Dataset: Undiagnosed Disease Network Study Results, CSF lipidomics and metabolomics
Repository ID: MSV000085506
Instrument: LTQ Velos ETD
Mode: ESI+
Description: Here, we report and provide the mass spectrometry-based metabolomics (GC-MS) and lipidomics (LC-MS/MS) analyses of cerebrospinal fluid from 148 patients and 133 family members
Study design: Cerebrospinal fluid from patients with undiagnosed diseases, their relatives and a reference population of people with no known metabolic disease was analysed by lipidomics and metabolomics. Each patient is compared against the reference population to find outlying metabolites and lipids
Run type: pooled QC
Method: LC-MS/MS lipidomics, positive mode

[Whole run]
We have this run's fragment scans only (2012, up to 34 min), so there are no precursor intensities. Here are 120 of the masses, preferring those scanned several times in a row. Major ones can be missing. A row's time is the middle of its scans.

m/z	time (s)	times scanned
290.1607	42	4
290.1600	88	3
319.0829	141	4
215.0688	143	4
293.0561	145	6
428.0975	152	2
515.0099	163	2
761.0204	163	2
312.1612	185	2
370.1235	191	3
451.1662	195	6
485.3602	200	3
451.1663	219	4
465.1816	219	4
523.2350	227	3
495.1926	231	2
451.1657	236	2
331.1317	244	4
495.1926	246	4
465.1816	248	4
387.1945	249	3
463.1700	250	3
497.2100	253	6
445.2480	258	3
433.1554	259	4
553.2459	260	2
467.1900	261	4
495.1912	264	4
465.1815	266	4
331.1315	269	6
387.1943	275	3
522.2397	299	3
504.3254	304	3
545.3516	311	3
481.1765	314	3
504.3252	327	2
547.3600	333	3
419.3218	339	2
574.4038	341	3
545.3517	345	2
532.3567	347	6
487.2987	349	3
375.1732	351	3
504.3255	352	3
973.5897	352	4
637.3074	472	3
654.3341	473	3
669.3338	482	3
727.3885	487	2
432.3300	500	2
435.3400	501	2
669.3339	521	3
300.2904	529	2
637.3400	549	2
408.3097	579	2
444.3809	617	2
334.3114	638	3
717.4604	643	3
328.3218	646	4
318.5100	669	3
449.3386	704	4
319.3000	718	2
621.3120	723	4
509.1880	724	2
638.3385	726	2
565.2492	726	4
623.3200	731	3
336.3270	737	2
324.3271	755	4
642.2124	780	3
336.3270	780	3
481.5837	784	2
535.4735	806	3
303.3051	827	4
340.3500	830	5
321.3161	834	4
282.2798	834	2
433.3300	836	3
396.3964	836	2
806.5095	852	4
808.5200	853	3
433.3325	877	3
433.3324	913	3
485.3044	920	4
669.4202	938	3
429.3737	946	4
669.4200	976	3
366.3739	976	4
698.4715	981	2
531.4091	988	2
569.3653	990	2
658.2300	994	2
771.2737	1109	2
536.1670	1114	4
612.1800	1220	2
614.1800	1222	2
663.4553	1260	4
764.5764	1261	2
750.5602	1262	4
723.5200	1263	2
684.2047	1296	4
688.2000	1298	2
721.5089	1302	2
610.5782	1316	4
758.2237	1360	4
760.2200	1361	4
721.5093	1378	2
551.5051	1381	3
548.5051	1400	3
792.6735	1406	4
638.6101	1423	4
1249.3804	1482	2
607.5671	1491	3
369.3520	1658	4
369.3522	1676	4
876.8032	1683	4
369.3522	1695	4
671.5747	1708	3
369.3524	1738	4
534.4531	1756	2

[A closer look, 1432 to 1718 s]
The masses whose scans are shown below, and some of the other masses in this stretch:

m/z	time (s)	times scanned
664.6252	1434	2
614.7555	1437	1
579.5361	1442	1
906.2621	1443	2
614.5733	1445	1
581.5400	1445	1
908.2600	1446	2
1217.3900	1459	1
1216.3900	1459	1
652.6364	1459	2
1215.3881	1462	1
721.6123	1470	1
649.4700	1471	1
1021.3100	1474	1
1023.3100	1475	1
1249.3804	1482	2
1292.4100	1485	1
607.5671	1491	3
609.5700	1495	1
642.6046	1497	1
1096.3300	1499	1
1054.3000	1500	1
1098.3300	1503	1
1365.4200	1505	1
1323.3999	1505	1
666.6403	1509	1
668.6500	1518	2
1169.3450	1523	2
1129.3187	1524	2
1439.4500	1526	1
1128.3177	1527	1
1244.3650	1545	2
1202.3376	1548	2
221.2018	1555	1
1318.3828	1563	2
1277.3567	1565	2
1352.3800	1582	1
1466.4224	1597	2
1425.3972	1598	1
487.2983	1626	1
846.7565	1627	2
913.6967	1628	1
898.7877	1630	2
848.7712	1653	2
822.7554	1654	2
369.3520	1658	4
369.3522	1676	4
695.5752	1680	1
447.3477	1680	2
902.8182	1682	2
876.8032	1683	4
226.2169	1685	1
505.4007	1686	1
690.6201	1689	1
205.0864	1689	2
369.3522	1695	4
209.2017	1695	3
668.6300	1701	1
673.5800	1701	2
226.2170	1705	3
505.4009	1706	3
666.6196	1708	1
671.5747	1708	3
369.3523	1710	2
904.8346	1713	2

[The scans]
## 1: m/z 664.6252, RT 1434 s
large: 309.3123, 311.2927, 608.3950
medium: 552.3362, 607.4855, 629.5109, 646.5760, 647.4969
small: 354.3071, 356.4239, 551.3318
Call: Composition C42H82NO4+; not identified further. This scan alone may not settle the call.

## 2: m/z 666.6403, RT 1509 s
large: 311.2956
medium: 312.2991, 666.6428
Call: Ion formula probably C42H84NO4+. Estimated probability 0.64.
Annotated peaks: 666.6428 precursor; 311.2956 C20H39O2+

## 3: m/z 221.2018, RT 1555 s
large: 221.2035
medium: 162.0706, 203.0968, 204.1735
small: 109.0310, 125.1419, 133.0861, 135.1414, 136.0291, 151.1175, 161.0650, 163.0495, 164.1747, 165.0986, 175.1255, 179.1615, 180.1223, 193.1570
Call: No confident match or formula.

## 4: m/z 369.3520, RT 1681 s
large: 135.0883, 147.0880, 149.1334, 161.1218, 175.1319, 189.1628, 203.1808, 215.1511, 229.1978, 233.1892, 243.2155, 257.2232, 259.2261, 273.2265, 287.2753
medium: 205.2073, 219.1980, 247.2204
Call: Ion formula probably C27H45+. This scan alone may not settle the call. Much of the strong signal is not assigned to this ion.

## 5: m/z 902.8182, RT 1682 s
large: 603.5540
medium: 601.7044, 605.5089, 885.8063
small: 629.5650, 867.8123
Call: Ion formula probably C57H108NO6+. This scan alone may not settle the call.

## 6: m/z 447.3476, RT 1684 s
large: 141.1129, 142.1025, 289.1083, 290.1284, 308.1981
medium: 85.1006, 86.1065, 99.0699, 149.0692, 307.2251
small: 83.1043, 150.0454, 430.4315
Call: Ion formula probably C28H47O4+. This scan alone may not settle the call. Much of the strong signal is not assigned to this ion.

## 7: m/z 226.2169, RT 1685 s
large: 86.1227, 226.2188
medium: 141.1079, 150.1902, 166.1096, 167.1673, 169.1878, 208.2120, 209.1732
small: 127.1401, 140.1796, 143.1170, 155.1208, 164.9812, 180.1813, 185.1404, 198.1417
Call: Ion formula probably C14H28NO+. This scan alone may not settle the call.

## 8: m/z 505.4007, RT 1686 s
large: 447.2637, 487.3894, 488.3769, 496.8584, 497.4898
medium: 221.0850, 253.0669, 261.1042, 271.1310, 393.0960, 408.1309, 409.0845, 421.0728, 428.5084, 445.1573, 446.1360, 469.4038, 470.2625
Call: Composition C30H53N2O4+; not identified further.

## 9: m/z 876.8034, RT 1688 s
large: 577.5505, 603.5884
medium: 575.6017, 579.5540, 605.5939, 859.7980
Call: Composition C55H106NO6+; not identified further. This scan alone may not settle the call.

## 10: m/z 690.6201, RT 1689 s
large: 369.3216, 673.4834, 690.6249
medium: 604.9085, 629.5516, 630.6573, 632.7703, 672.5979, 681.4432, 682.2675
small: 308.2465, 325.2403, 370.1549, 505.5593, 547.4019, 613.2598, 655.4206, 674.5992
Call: Ion formula probably C47H80NO2+. This scan alone may not settle the call. Much of the strong signal is not assigned to this ion.

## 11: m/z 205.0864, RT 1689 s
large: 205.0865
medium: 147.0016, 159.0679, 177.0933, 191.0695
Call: Composition C12H13O3+; not identified further. This scan alone may not settle the call.

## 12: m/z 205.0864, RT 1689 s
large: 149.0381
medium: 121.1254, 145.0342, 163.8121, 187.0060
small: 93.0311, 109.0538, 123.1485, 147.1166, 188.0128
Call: Composition C12H13O3+; not identified further. This scan alone may not settle the call.

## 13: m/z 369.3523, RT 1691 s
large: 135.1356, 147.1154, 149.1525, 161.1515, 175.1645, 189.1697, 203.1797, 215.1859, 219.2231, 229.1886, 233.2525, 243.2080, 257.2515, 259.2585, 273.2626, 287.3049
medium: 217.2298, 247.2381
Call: Ion formula probably C27H45+. This scan alone may not settle the call. Much of the strong signal is not assigned to this ion.

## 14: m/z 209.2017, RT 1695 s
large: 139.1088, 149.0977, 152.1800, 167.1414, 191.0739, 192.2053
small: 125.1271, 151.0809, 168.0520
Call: Composition C13H25N2+; not identified further. This scan alone may not settle the call.

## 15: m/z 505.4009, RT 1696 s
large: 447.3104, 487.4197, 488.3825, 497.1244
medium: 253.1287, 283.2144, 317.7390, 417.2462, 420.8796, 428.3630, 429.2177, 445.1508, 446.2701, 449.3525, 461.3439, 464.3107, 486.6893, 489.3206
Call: Composition C30H53N2O4+; not identified further. This scan alone may not settle the call. Much of the strong signal is not assigned to this ion.

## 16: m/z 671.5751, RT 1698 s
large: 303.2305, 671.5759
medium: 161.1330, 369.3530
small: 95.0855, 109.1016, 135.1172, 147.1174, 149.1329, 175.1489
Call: Tentatively the lipid CE 18:2 (C45H76O2, [M+Na]+). Estimated probability 0.58.
Annotated peaks: 671.5759 precursor; 369.3530 C27H45+; 303.2305 C18H32NaO2+; 161.1330 C12H17+; 147.1174 C11H15+

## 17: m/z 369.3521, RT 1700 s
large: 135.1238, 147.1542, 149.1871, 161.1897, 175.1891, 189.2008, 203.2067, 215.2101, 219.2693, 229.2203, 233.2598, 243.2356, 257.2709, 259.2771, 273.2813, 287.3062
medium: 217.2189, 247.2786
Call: Composition C27H45+; not identified further. This scan alone may not settle the call. Much of the strong signal is not assigned to this ion.

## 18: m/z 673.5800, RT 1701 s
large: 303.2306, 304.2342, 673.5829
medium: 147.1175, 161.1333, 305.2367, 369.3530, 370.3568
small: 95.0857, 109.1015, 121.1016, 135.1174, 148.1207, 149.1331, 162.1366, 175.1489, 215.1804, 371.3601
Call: Fragments with one fitting formula: 161.1333 C12H17+, 147.1175 C11H15+.

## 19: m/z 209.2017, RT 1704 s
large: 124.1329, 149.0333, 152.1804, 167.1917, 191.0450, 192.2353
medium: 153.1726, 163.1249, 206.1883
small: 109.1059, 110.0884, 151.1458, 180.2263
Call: Composition C13H25N2+; not identified further. This scan alone may not settle the call.

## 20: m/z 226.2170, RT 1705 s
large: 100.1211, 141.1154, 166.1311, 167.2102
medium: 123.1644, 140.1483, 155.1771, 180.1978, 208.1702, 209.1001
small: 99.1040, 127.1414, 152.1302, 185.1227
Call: Ion formula probably C14H28NO+. This scan alone may not settle the call.

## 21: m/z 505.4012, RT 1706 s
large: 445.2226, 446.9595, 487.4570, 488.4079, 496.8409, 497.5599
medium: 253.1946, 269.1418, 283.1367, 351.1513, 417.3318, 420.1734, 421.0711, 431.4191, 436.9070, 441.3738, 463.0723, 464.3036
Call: Ion formula probably C30H53N2O4+. This scan alone may not settle the call.

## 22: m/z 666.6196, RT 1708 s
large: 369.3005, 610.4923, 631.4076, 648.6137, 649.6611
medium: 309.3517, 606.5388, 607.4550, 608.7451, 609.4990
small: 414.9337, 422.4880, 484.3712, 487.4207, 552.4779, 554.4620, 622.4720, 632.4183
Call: Elutes with scan 16, and together they fit one molecule, C45H76O2, as [M+Na]+ there and [M+NH4]+ here. The ion is then C45H80NO2+.

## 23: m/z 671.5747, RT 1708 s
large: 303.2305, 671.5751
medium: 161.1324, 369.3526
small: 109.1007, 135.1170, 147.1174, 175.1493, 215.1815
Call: Tentatively the lipid CE 18:2 (C45H76O2, [M+Na]+). Estimated probability 0.57.
Annotated peaks: 671.5751 precursor; 369.3526 C27H45+; 303.2305 C18H32NaO2+; 161.1324 C12H17+; 147.1174 C11H15+

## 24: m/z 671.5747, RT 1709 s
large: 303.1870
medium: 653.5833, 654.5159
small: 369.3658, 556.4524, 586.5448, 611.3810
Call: Composition C45H76NaO2+; not identified further. This scan alone may not settle the call.

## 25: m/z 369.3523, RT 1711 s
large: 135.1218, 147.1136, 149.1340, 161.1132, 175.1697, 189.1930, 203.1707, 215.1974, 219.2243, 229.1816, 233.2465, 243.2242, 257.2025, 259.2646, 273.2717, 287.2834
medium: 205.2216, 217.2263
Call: Ion formula probably C27H45+. This scan alone may not settle the call. Much of the strong signal is not assigned to this ion.

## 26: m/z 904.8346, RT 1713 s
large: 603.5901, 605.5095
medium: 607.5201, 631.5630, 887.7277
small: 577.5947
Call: Ion formula probably C57H110NO6+.

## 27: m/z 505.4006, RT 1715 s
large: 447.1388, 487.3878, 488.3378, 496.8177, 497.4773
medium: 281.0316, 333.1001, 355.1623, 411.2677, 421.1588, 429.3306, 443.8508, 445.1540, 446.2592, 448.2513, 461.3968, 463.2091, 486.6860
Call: Ion formula probably C30H53N2O4+. This scan alone may not settle the call.

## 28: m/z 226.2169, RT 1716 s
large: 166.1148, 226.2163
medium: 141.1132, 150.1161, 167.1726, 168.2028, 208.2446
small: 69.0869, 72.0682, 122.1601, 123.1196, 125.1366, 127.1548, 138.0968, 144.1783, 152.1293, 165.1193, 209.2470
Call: Ion formula probably C14H28NO+. This scan alone may not settle the call.

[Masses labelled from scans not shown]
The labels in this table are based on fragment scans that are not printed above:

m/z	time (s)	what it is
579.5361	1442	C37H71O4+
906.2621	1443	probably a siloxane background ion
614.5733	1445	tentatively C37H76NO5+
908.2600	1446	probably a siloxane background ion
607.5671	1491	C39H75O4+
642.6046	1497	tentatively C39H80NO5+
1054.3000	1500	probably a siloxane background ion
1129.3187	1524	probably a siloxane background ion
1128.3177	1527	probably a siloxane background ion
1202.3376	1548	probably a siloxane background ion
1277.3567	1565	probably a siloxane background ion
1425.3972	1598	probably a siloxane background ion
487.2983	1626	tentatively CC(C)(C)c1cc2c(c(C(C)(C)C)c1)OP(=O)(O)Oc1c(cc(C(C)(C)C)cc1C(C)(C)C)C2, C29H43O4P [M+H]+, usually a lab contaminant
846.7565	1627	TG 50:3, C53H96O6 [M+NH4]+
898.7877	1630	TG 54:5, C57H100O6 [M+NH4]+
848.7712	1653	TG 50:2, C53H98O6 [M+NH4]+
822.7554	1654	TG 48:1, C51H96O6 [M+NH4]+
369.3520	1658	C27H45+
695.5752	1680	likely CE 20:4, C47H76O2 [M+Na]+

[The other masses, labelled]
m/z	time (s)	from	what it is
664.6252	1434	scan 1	probably C42H82NO4+
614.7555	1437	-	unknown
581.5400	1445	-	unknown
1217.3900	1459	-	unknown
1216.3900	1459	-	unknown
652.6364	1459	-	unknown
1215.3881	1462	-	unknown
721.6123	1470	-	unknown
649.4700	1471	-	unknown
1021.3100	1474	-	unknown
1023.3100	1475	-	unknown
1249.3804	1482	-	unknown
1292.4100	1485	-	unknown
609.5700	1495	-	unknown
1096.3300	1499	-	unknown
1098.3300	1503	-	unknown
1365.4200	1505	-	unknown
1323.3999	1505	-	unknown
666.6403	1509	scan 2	tentatively C42H84NO4+
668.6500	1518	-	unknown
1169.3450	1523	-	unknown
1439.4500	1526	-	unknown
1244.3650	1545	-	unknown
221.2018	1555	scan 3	unknown
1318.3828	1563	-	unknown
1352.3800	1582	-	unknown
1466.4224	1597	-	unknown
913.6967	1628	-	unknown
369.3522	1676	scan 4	tentatively C27H45+ (the spectrum may be mixed)
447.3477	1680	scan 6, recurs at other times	tentatively C28H47O4+ (the spectrum may be mixed) (perhaps background, or a peak's tail)
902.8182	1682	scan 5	tentatively C57H108NO6+
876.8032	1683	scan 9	probably C55H106NO6+
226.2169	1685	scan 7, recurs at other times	tentatively C14H28NO+ (perhaps background, or a peak's tail)
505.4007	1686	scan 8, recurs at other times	probably C30H53N2O4+ (perhaps background, or a peak's tail)
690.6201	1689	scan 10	tentatively C47H80NO2+ (the spectrum may be mixed)
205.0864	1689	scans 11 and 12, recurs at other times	probably C12H13O3+ (perhaps background, or a peak's tail)
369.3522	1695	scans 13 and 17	tentatively C27H45+ (the spectrum may be mixed)
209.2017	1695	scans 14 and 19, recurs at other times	probably C13H25N2+ (perhaps background, or a peak's tail)
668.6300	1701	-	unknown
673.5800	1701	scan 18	unknown
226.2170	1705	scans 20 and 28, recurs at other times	tentatively C14H28NO+ (perhaps background, or a peak's tail)
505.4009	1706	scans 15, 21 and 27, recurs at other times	probably C30H53N2O4+ (the spectrum may be mixed) (perhaps background, or a peak's tail)
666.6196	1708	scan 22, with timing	probably [M+NH4]+ of the molecule that gives 671.5747 (tentatively CE 18:2)
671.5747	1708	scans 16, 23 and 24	tentatively CE 18:2, C45H76O2 [M+Na]+
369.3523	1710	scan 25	tentatively C27H45+ (the spectrum may be mixed)
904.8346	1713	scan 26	tentatively C57H110NO6+

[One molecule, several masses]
- At 1708 s, 2 masses probably come from one molecule, tentatively CE 18:2 (C45H76O2): 671.5747 [M+Na]+ and 666.6196 [M+NH4]+.